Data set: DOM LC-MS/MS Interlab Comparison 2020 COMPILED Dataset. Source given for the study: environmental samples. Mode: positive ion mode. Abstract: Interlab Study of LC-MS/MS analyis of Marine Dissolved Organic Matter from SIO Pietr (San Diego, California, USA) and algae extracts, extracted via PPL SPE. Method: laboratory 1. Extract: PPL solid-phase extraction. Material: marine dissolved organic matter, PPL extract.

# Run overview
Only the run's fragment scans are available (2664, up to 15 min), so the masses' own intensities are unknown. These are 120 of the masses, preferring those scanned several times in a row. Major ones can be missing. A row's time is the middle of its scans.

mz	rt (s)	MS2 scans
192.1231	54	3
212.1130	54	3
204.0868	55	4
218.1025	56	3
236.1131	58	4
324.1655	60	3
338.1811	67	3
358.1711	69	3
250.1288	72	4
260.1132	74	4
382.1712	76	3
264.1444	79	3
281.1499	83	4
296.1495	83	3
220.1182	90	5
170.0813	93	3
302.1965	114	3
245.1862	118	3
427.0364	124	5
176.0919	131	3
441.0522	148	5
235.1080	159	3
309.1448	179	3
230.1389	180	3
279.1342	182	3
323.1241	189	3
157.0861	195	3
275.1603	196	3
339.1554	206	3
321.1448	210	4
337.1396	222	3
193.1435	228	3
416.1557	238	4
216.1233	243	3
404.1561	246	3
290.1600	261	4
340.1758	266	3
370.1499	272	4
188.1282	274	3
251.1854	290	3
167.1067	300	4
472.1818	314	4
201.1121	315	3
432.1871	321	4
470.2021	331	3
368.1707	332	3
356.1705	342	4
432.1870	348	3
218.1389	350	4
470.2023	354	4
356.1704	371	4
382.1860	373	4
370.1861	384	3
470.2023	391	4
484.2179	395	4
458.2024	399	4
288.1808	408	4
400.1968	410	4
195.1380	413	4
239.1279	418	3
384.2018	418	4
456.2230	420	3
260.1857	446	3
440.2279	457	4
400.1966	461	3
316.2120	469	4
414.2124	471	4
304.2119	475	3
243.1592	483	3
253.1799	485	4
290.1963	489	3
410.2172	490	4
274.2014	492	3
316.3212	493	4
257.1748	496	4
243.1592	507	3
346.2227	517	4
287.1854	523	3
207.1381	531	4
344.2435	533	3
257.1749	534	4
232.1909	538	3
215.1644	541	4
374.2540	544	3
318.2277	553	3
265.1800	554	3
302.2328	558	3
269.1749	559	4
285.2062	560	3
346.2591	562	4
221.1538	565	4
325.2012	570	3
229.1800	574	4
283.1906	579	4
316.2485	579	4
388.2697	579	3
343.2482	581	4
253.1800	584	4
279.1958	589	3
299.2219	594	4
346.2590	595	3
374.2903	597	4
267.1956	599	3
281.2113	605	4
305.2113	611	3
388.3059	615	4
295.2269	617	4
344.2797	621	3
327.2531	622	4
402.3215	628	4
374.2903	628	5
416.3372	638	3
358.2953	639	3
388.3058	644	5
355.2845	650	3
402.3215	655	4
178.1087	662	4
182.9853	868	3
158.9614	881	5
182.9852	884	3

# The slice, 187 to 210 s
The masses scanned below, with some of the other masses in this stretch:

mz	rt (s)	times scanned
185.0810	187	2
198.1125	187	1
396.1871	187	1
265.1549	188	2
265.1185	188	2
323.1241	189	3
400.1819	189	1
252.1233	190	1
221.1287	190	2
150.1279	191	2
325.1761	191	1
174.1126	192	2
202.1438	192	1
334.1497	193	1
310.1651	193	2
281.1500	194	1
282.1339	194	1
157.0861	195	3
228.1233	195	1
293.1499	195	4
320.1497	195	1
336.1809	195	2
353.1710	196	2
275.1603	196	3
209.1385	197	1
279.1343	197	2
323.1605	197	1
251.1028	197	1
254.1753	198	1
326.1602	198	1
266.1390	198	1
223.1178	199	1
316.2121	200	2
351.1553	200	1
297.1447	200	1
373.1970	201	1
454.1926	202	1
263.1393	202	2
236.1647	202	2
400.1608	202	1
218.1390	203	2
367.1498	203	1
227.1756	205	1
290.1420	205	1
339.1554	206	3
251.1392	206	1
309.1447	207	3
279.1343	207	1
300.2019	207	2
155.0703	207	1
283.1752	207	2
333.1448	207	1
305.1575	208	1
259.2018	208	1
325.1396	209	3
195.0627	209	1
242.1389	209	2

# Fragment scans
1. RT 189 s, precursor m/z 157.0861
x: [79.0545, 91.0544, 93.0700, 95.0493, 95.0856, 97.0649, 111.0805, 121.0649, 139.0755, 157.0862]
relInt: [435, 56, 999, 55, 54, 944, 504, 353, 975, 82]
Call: The ion is C8H13O3+. (p = 1.00).
Assigned peaks: 79.0545 C6H7+ loss of C2H6O3; 91.0544 C7H7+; 93.0700 C7H9+ loss of CH2O2 + H2O; 95.0493 C6H7O+ loss of C2H6O2; 95.0856 C7H11+ loss of CH2O3; 97.0649 C6H9O+ loss of C2H4O2; 111.0805 C7H11O+ loss of CH2O2; 121.0649 C8H9O+ loss of 2 H2O; 139.0755 C8H11O2+ loss of H2O; 157.0862 C8H13O3+ precursor

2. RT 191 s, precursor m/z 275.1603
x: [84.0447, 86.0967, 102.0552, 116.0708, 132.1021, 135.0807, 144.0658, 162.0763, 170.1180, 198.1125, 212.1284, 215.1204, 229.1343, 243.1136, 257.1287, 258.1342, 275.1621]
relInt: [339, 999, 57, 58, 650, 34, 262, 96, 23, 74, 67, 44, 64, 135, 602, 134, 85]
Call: C12H23N2O5+; most likely C12H22N2O5 as [M+H]+. No structure assigned. (p = 0.95). Likely class: Carboxylic acids and derivatives.
Assigned peaks: 84.0447 C4H6NO+; 86.0967 C5H12N+; 102.0552 C4H8NO2+; 116.0708 C5H10NO2+; 132.1021 C6H14NO2+; 144.0658 C6H10NO3+; 162.0763 C6H12NO4+; 198.1125 C10H16NO3+ loss of C2H7NO2; 212.1284 C11H18NO3+ loss of CH5NO2; 275.1621 C12H23N2O5+ precursor

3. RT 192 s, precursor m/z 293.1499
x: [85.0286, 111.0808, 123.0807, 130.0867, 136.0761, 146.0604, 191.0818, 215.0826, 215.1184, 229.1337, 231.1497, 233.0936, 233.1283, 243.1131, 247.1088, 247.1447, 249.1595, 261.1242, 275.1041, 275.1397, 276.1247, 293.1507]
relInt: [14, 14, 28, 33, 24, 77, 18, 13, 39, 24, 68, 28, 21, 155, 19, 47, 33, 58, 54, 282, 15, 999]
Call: C15H21N2O4+; most likely C15H20N2O4 as [M+H]+. No structure assigned. (p = 0.91).
Assigned peaks: 85.0286 C4H5O2+; 111.0808 C7H11O+; 123.0807 C8H11O+; 130.0867 C6H12NO2+; 136.0761 C8H10NO+; 146.0604 C9H8NO+; 191.0818 C10H11N2O2+; 215.0826 C12H11N2O2+; 215.1184 C13H15N2O+ loss of C2H6O3; 229.1337 C14H17N2O+ loss of CH2O2 + H2O; 231.1497 C14H19N2O+ loss of CH2O3; 233.1283 C13H17N2O2+ loss of C2H4O2; 243.1131 C14H15N2O2+; 247.1088 C13H15N2O3+ loss of C2H6O; 247.1447 C14H19N2O2+ loss of CH2O2; 249.1595 C14H21N2O2+ loss of CO2; 261.1242 C14H17N2O3+ loss of CH4O; 275.1397 C15H19N2O3+ loss of H2O; 293.1507 C15H21N2O4+ precursor

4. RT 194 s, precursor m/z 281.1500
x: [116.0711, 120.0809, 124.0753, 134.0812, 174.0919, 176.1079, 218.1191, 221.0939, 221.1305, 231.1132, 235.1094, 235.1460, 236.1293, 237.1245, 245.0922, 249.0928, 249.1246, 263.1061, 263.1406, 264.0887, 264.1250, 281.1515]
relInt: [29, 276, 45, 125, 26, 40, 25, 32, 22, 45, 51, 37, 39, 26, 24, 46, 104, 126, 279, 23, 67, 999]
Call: C14H21N2O4+; most likely C14H20N2O4 as [M+H]+. No structure assigned. (p = 0.95).
Assigned peaks: 116.0711 C5H10NO2+; 120.0809 C8H10N+; 124.0753 C7H10NO+; 134.0812 C5H12NO3+; 174.0919 C11H12NO+; 176.1079 C11H14NO+; 231.1132 C13H15N2O2+; 236.1293 C13H18NO3+ loss of CH3NO; 237.1245 C12H17N2O3+ loss of C2H4O; 249.1246 C13H17N2O3+ loss of CH4O; 281.1515 C14H21N2O4+ precursor

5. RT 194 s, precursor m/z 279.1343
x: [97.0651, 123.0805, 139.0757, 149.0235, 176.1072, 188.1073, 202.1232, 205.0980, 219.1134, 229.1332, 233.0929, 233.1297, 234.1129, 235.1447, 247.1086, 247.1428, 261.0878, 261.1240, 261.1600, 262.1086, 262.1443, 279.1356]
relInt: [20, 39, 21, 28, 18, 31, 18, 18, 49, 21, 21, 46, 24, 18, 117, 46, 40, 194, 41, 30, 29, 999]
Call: Ion formula probably C14H19N2O4+. (p = 0.86).
Assigned peaks: 97.0651 C6H9O+; 123.0805 C8H11O+; 139.0757 C8H11O2+; 149.0235 C8H5O3+; 176.1072 C11H14NO+; 188.1073 C12H14NO+ loss of C2H5NO3; 202.1232 C13H16NO+ loss of CH3NO3; 205.0980 C11H13N2O2+ loss of C3H6O2; 219.1134 C12H15N2O2+ loss of C2H4O2; 233.0929 C12H13N2O3+ loss of C2H6O; 233.1297 C13H17N2O2+ loss of CH2O2; 234.1129 C13H16NO3+ loss of CH3NO; 235.1447 C13H19N2O2+ loss of CO2; 247.1086 C13H15N2O3+ loss of CH4O; 261.1240 C14H17N2O3+ loss of H2O; 262.1086 C14H16NO4+ loss of NH3; 279.1356 C14H19N2O4+ precursor

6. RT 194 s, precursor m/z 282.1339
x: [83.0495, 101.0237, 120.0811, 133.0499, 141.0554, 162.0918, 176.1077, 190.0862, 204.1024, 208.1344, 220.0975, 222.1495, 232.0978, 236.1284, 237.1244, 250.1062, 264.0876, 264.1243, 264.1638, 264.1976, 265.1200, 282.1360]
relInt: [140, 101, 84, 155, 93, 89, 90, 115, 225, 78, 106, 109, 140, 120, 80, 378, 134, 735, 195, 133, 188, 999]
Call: C14H20NO5+; most likely C14H19NO5 as [M+H]+. No structure assigned. (p = 0.83).
Assigned peaks: 83.0495 C5H7O+; 101.0237 C4H5O3+; 120.0811 C8H10N+; 133.0499 C5H9O4+; 141.0554 C7H9O3+; 162.0918 C10H12NO+; 176.1077 C11H14NO+; 190.0862 C11H12NO2+ loss of C3H8O3; 204.1024 C12H14NO2+ loss of C2H6O3; 208.1344 C12H18NO2+ loss of C2H2O3; 220.0975 C12H14NO3+ loss of C2H6O2; 232.0978 C13H14NO3+; 236.1284 C13H18NO3+ loss of CH2O2; 264.1243 C14H18NO4+ loss of H2O; 282.1360 C14H20NO5+ precursor

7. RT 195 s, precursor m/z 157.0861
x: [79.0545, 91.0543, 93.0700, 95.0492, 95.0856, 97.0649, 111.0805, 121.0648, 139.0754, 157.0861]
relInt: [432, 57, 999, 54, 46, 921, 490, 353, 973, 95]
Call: The ion is C8H13O3+. (p = 1.00).
Assigned peaks: 79.0545 C6H7+ loss of C2H6O3; 91.0543 C7H7+; 93.0700 C7H9+ loss of CH2O2 + H2O; 95.0492 C6H7O+ loss of C2H6O2; 95.0856 C7H11+ loss of CH2O3; 97.0649 C6H9O+ loss of C2H4O2; 111.0805 C7H11O+ loss of CH2O2; 121.0648 C8H9O+ loss of 2 H2O; 139.0754 C8H11O2+ loss of H2O; 157.0861 C8H13O3+ precursor

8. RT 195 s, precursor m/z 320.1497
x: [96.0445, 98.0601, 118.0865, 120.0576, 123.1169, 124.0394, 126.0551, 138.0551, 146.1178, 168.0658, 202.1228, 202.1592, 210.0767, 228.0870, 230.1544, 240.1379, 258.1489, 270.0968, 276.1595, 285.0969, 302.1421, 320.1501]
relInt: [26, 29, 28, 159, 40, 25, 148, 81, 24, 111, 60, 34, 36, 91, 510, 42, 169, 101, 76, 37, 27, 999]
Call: Ion formula probably C17H22NO5+. (p = 0.75).
Assigned peaks: 96.0445 C5H6NO+; 98.0601 C5H8NO+; 118.0865 C5H12NO2+; 120.0576 C8H8O+•; 123.1169 C9H15+; 124.0394 C6H6NO2+; 126.0551 C6H8NO2+; 138.0551 C7H8NO2+; 146.1178 C7H16NO2+; 168.0658 C8H10NO3+; 202.1228 C13H16NO+; 202.1592 C14H20N+; 210.0767 C10H12NO4+; 228.0870 C10H14NO5+ loss of C7H8; 230.1544 C15H20NO+ loss of C2H2O4; 240.1379 C16H18NO+ loss of CH4O4; 258.1489 C16H20NO2+ loss of CH2O3; 276.1595 C16H22NO3+ loss of CO2; 320.1501 C17H22NO5+ precursor

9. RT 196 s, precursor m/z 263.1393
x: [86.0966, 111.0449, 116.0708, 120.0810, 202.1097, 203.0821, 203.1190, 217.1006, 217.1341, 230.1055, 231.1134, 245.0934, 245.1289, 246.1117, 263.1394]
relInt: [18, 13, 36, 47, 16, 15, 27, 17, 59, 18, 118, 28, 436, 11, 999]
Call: The ion is C14H19N2O3+. (p = 1.00).
Assigned peaks: 86.0966 C5H12N+; 116.0708 C5H10NO2+; 120.0810 C8H10N+; 203.1190 C12H15N2O+ loss of C2H4O2; 217.1341 C13H17N2O+ loss of CH2O2; 231.1134 C13H15N2O2+ loss of CH4O; 245.1289 C14H17N2O2+ loss of H2O; 263.1394 C14H19N2O3+ precursor

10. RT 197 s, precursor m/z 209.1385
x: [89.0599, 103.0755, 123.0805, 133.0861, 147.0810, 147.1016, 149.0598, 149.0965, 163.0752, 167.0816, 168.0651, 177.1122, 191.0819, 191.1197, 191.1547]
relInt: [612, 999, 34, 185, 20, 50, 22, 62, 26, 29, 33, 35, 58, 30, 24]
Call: Likely COCCOCCOCCOCCO (C9H20O5, [M+H]+). (p = 0.81). Likely class: Organooxygen compounds.
Structure candidates for C9H20O5 [M+H]+, most likely first: COCCOCCOCCOCCO, p=0.81; not listed, p=0.19
Assigned peaks: 89.0599 C4H9O2+; 103.0755 C5H11O2+ (*CCOCCOC); 133.0861 C6H13O3+ loss of C3H8O2; 147.1016 C7H15O3+ (*CCOCCOCCOC)

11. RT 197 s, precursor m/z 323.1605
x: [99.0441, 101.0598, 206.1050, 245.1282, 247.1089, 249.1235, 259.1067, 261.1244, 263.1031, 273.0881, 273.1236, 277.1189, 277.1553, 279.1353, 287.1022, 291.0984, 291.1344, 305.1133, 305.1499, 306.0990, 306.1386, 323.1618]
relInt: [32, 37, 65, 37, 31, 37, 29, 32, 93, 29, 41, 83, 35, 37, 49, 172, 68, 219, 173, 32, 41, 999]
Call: Ion formula probably C16H23N2O5+. (p = 0.81).
Assigned peaks: 99.0441 C5H7O2+; 101.0598 C5H9O2+; 206.1050 C11H14N2O2+•; 245.1282 C14H17N2O2+ loss of C2H6O3; 247.1089 C13H15N2O3+ loss of C3H8O2; 249.1235 C13H17N2O3+ loss of C3H6O2; 261.1244 C14H17N2O3+ loss of C2H6O2; 263.1031 C13H15N2O4+ loss of C3H8O; 273.1236 C15H17N2O3+; 277.1189 C14H17N2O4+ loss of C2H6O; 277.1553 C15H21N2O3+ loss of CH2O2; 279.1353 C14H19N2O4+ loss of C2H4O; 291.1344 C15H19N2O4+ loss of CH4O; 305.1499 C16H21N2O4+ loss of H2O; 323.1618 C16H23N2O5+ precursor

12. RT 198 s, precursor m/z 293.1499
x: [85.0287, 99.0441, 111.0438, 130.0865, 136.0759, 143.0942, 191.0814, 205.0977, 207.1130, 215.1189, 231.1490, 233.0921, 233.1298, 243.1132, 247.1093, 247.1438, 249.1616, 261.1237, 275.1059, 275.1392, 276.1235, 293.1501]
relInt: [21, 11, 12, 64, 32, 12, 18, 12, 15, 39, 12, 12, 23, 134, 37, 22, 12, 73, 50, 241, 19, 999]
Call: Ion formula probably C15H21N2O4+. (p = 0.84).
Assigned peaks: 85.0287 C4H5O2+; 99.0441 C5H7O2+; 111.0438 C6H7O2+; 130.0865 C6H12NO2+; 136.0759 C8H10NO+; 191.0814 C10H11N2O2+; 205.0977 C11H13N2O2+ loss of C4H8O2; 207.1130 C11H15N2O2+ loss of C4H6O2; 215.1189 C13H15N2O+ loss of C2H6O3; 231.1490 C14H19N2O+ loss of CH2O3; 233.0921 C12H13N2O3+ loss of C3H8O; 243.1132 C14H15N2O2+; 247.1438 C14H19N2O2+ loss of CH2O2; 261.1237 C14H17N2O3+ loss of CH4O; 275.1392 C15H19N2O3+ loss of H2O; 276.1235 C15H18NO4+ loss of NH3; 293.1501 C15H21N2O4+ precursor

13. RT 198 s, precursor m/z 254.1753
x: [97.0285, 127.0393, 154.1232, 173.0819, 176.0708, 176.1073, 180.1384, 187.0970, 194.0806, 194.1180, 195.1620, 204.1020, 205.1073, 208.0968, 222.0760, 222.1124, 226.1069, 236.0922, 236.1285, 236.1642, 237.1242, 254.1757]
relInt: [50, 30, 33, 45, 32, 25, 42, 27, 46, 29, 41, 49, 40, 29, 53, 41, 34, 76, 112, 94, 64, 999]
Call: Neutral losses: H2O to 236.1642. Low-mass fragments fit 154.1232 C9H16NO+, 127.0393 C6H7O3+, 97.0285 C5H5O2+.

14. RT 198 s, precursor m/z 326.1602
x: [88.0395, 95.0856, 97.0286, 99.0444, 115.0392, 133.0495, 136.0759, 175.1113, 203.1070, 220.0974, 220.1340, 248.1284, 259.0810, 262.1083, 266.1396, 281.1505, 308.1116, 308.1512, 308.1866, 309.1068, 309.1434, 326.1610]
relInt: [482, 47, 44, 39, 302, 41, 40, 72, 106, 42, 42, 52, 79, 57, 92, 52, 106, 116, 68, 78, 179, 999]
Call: C16H24NO6+; most likely C16H23NO6 as [M+H]+. No structure assigned. (p = 0.70).
Assigned peaks: 88.0395 C3H6NO2+; 95.0856 C7H11+; 97.0286 C5H5O2+; 99.0444 C5H7O2+; 115.0392 C5H7O3+; 133.0495 C5H9O4+; 136.0759 C8H10NO+; 175.1113 C12H15O+; 203.1070 C13H15O2+; 220.0974 C12H14NO3+; 220.1340 C13H18NO2+; 248.1284 C14H18NO3+ loss of C2H6O3; 262.1083 C14H16NO4+; 266.1396 C14H20NO4+ loss of C2H4O2; 326.1610 C16H24NO6+ precursor

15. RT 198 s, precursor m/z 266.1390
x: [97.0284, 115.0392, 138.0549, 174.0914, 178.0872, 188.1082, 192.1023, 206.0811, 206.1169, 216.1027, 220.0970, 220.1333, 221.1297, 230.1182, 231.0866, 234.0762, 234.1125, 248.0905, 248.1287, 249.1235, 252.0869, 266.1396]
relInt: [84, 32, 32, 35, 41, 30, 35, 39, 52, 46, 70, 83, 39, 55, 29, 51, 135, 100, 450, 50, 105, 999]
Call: The ion is C14H20NO4+. (p = 1.00).
Assigned peaks: 97.0284 C5H5O2+; 115.0392 C5H7O3+; 138.0549 C7H8NO2+; 174.0914 C11H12NO+ loss of C3H8O3; 178.0872 C10H12NO2+ loss of C4H8O2; 188.1082 C12H14NO+ loss of C2H6O3; 192.1023 C11H14NO2+ loss of C3H6O2; 206.0811 C11H12NO3+ loss of C3H8O; 206.1169 C12H16NO2+ loss of C2H4O2; 216.1027 C13H14NO2+; 220.0970 C12H14NO3+ loss of C2H6O; 220.1333 C13H18NO2+ loss of CH2O2; 230.1182 C14H16NO2+ loss of 2 H2O; 234.1125 C13H16NO3+ loss of CH4O; 248.1287 C14H18NO3+ loss of H2O; 266.1396 C14H20NO4+ precursor

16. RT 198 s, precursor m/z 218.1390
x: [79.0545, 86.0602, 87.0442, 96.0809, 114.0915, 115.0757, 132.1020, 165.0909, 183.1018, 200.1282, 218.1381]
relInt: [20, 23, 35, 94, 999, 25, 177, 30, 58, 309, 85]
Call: The ion is C10H20NO4+. (p = 1.00).
Assigned peaks: 96.0809 C6H10N+; 114.0915 C6H12NO+; 132.1020 C6H14NO2+ loss of C4H6O2; 183.1018 C10H15O3+ loss of H2O + NH3; 200.1282 C10H18NO3+ loss of H2O; 218.1381 C10H20NO4+ precursor

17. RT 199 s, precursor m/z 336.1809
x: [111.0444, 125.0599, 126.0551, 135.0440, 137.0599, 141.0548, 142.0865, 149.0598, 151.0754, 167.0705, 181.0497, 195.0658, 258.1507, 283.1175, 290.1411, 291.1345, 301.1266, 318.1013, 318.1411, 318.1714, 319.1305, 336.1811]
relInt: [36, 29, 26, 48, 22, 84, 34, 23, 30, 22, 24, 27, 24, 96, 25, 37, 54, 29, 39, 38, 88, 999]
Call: Ion formula probably C18H26NO5+. The call may need more than this one scan. (p = 0.61).
Assigned peaks: 111.0444 C6H7O2+; 125.0599 C7H9O2+; 135.0440 C8H7O2+; 137.0599 C8H9O2+; 141.0548 C7H9O3+; 149.0598 C9H9O2+; 151.0754 C9H11O2+; 167.0705 C9H11O3+; 181.0497 C9H9O4+; 195.0658 C10H11O4+; 336.1811 C18H26NO5+ precursor

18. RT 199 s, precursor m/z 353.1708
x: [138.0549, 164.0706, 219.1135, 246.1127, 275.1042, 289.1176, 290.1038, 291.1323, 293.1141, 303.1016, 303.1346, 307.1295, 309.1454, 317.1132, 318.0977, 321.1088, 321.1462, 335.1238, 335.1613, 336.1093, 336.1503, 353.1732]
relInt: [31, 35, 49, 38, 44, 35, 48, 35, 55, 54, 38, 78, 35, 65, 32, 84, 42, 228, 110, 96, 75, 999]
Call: Neutral losses: H2O to 335.1613, C2H6O to 307.1295. Low-mass fragments fit 138.0549 C7H8NO2+.

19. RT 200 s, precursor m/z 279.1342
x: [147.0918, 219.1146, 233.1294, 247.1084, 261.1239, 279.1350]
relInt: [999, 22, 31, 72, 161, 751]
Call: The ion is C14H19N2O4+. (p = 1.00). Likely class: Nucleoside and nucleotide analogues.
Assigned peaks: 147.0918 C9H11N2+; 247.1084 C13H15N2O3+ loss of CH4O; 261.1239 C14H17N2O3+ loss of H2O; 279.1350 C14H19N2O4+ precursor

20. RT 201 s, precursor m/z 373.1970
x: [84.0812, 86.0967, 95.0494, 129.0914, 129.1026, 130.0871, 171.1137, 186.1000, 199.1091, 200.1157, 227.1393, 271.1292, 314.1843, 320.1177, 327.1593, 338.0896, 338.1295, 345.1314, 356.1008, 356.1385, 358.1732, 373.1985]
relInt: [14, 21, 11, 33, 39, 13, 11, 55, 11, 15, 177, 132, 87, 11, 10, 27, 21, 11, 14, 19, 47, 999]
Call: Neutral losses: C6H10O4 to 227.1393. Low-mass fragments fit 129.1026 C6H13N2O+, 129.0914 C7H13O2+, 95.0494 C6H7O+, 86.0967 C5H12N+, 84.0812 C5H10N+. Tentative formulas, best first: C17H29N2O7+ 0.45.

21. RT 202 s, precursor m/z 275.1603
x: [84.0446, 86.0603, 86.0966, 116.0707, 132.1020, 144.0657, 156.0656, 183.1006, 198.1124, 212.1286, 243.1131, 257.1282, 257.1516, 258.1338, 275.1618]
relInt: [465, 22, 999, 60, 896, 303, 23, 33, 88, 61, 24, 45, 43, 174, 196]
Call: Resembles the [M+H]+ spectrum of gamma-Glutamylleucine (CC(C)CC(NC(=O)CCC(N)C(=O)O)C(=O)O, m/z 261.1445); the precursor differs by +CH2. Ion C12H23N2O5+, neutral C12H22N2O5. Probably one more CH2 (methylated form or homolog); the site is not known.
Assigned peaks: 84.0446 C4H6NO+; 86.0603 C4H8NO+; 86.0966 C5H12N+; 116.0707 C5H10NO2+; 132.1020 C6H14NO2+; 144.0657 C6H10NO3+; 156.0656 C7H10NO3+; 198.1124 C10H16NO3+ loss of C2H7NO2; 212.1286 C11H18NO3+ loss of CH5NO2; 258.1338 C12H20NO5+ loss of NH3; 275.1618 C12H23N2O5+ precursor

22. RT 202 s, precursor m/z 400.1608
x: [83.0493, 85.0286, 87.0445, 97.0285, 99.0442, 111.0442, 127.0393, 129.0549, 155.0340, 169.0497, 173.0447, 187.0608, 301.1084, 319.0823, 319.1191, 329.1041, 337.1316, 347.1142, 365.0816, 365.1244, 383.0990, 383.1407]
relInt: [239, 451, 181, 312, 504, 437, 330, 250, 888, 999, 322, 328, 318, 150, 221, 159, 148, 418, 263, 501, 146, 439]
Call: C18H26NO9+; most likely C18H22O9 as [M+NH4]+. No structure assigned. (p = 0.98).
Assigned peaks: 83.0493 C5H7O+; 85.0286 C4H5O2+; 87.0445 C4H7O2+; 97.0285 C5H5O2+; 99.0442 C5H7O2+; 111.0442 C6H7O2+; 127.0393 C6H7O3+; 129.0549 C6H9O3+; 155.0340 C7H7O4+; 169.0497 C8H9O4+; 173.0447 C7H9O5+; 187.0608 C8H11O5+; 301.1084 C17H17O5+; 319.0823 C16H15O7+; 365.1244 C18H21O8+ loss of H2O + NH3

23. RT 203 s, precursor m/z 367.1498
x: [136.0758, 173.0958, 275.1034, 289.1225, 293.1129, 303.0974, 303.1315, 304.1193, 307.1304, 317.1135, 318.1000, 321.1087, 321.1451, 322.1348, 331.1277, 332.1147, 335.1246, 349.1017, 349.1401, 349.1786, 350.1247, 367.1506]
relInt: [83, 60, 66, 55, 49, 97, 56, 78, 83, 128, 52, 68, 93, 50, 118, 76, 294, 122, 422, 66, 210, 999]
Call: Ion formula probably C17H23N2O7+. This scan alone may not settle the call. (p = 0.83).
Assigned peaks: 136.0758 C8H10NO+; 173.0958 C12H13O+; 275.1034 C14H15N2O4+ loss of C3H8O3; 293.1129 C14H17N2O5+ loss of C3H6O2; 303.0974 C15H15N2O5+; 303.1315 C13H21NO7+•; 304.1193 C16H18NO5+ loss of CH5NO2; 317.1135 C16H17N2O5+; 321.1087 C15H17N2O6+ loss of C2H6O; 321.1451 C16H21N2O5+ loss of CH2O2; 335.1246 C16H19N2O6+ loss of CH4O; 349.1401 C17H21N2O6+ loss of H2O; 350.1247 C17H20NO7+ loss of NH3; 367.1506 C17H23N2O7+ precursor

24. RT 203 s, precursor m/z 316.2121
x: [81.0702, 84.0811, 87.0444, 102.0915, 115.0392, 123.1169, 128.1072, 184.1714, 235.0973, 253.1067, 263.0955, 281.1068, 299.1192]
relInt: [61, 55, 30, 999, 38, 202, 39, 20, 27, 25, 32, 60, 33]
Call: C16H30NO5+; most likely C16H29NO5 as [M+H]+. No structure assigned. (p = 0.88).
Assigned peaks: 81.0702 C6H9+; 84.0811 C5H10N+; 102.0915 C5H12NO+; 123.1169 C9H15+

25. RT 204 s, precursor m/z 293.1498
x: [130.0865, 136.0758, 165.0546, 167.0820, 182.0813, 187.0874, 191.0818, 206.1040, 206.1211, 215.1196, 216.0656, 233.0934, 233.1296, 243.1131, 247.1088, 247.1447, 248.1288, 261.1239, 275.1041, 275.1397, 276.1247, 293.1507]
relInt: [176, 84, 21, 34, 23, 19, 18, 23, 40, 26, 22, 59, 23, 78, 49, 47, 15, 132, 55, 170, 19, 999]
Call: The ion is C15H21N2O4+. (p = 0.99).
Assigned peaks: 130.0865 C6H12NO2+; 136.0758 C8H10NO+; 165.0546 C9H9O3+; 167.0820 C8H11N2O2+; 182.0813 C9H12NO3+; 187.0874 C11H11N2O+; 191.0818 C10H11N2O2+; 216.0656 C12H10NO3+; 233.1296 C13H17N2O2+ loss of C2H4O2; 243.1131 C14H15N2O2+; 247.1088 C13H15N2O3+ loss of C2H6O; 247.1447 C14H19N2O2+ loss of CH2O2; 248.1288 C14H18NO3+ loss of CH3NO; 261.1239 C14H17N2O3+ loss of CH4O; 275.1397 C15H19N2O3+ loss of H2O; 293.1507 C15H21N2O4+ precursor

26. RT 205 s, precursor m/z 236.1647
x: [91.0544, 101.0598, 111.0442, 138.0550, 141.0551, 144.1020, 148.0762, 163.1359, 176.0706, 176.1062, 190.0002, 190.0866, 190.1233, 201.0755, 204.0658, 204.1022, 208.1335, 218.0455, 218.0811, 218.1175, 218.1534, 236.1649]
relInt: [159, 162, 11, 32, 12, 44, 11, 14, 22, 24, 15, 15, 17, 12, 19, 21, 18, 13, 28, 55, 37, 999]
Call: The ion is C14H22NO2+. (p = 0.99).
Structure candidates, most likely first: benzyl-(4-methoxy-4-oxobutyl)-dimethylazanium, COC(=O)CCC[N+](C)(C)Cc1ccccc1 as [M]+, p=0.24; 5-(1-phenylpropan-2-ylamino)pentanoic acid, CC(Cc1ccccc1)NCCCCC(=O)O as [M+H]+, p=0.05; not listed, p=0.71
Assigned peaks: 91.0544 C7H7+; 101.0598 C5H9O2+; 111.0442 C6H7O2+; 138.0550 C7H8NO2+ loss of C7H14; 144.1020 C7H14NO2+ loss of C7H8; 148.0762 C9H10NO+ loss of C5H12O; 190.1233 C12H16NO+ loss of C2H6O; 208.1335 C12H18NO2+ loss of C2H4; 218.1534 C14H20NO+ loss of H2O; 236.1649 C14H22NO2+ precursor

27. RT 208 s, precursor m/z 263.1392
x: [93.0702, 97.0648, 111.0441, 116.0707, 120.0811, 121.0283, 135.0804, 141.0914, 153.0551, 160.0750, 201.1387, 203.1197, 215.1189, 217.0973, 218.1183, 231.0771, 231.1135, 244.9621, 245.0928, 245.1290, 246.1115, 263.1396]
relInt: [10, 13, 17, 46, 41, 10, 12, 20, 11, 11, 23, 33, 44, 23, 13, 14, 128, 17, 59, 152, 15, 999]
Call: C14H19N2O3+; most likely C14H18N2O3 as [M+H]+. No structure assigned. (p = 0.82). Likely class: Carboxylic acids and derivatives.
Assigned peaks: 93.0702 C7H9+; 97.0648 C6H9O+; 111.0441 C6H7O2+; 116.0707 C5H10NO2+; 120.0811 C8H10N+; 121.0283 C7H5O2+; 135.0804 C9H11O+; 141.0914 C8H13O2+; 153.0551 C8H9O3+; 160.0750 C10H10NO+; 201.1387 C13H17N2+ loss of CH2O3; 215.1189 C13H15N2O+ loss of CH4O2; 217.0973 C12H13N2O2+ loss of C2H6O; 218.1183 C13H16NO2+ loss of CH3NO; 231.1135 C13H15N2O2+ loss of CH4O; 245.1290 C14H17N2O2+ loss of H2O; 263.1396 C14H19N2O3+ precursor

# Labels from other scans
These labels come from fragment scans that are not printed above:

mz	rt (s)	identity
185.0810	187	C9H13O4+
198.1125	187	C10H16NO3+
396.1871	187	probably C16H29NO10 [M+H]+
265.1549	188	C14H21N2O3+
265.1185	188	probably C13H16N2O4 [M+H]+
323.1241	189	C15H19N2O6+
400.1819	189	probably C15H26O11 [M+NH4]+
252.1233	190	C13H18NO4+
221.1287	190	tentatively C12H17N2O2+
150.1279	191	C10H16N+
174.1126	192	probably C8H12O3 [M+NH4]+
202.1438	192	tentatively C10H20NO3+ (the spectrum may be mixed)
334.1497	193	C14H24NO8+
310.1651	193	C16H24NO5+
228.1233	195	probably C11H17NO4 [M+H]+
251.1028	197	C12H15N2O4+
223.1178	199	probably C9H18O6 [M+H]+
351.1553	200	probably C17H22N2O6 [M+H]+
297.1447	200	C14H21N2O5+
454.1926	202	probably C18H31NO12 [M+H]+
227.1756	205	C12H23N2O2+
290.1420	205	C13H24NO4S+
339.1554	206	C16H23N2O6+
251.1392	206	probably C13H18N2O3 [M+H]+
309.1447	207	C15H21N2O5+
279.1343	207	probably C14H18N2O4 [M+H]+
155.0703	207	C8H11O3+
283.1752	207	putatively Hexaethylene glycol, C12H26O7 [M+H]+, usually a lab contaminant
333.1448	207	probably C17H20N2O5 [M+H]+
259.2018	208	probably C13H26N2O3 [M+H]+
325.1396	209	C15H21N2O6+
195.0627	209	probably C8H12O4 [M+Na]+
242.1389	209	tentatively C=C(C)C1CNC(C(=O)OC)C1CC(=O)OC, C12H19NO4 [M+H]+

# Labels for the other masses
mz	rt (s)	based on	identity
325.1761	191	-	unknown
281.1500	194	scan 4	probably C14H20N2O4 [M+H]+
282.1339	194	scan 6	probably C14H19NO5 [M+H]+
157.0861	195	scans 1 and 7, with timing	probably [M+H]+ of the molecule that gives 174.1126 (C8H12O3)
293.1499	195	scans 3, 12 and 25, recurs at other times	probably C15H20N2O4 [M+H]+ (perhaps background, or a peak's tail)
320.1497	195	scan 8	tentatively C17H22NO5+
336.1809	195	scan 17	tentatively C18H26NO5+
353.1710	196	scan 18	unknown
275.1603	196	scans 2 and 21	probably C12H22N2O5 [M+H]+
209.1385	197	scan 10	likely COCCOCCOCCOCCO, C9H20O5 [M+H]+, usually a lab contaminant
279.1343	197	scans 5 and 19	tentatively C14H19N2O4+
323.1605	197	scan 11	tentatively C16H23N2O5+
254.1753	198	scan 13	unknown
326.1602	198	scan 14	probably C16H23NO6 [M+H]+
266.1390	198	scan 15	C14H20NO4+
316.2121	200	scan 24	probably C16H29NO5 [M+H]+
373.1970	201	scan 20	unknown
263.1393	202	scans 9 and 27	probably C14H18N2O3 [M+H]+
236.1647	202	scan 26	C14H22NO2+
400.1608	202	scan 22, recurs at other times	probably C18H22O9 [M+NH4]+ (perhaps background, or a peak's tail)
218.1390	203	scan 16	C10H20NO4+
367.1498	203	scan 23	tentatively C17H23N2O7+
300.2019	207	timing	probably [M+NH4]+ of the molecule that gives 283.1752 (putatively Hexaethylene glycol), usually a lab contaminant
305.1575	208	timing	probably [M+Na]+ of the molecule that gives 283.1752 (putatively Hexaethylene glycol), usually a lab contaminant

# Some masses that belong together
- At 192 s, 2 masses probably come from one molecule, C8H12O3: 174.1126 [M+NH4]+ and 157.0861 [M+H]+.
- At 207 s, 3 masses probably come from one molecule, putatively Hexaethylene glycol (C12H26O7), usually a lab contaminant: 283.1752 [M+H]+, 305.1575 [M+Na]+ and 300.2019 [M+NH4]+.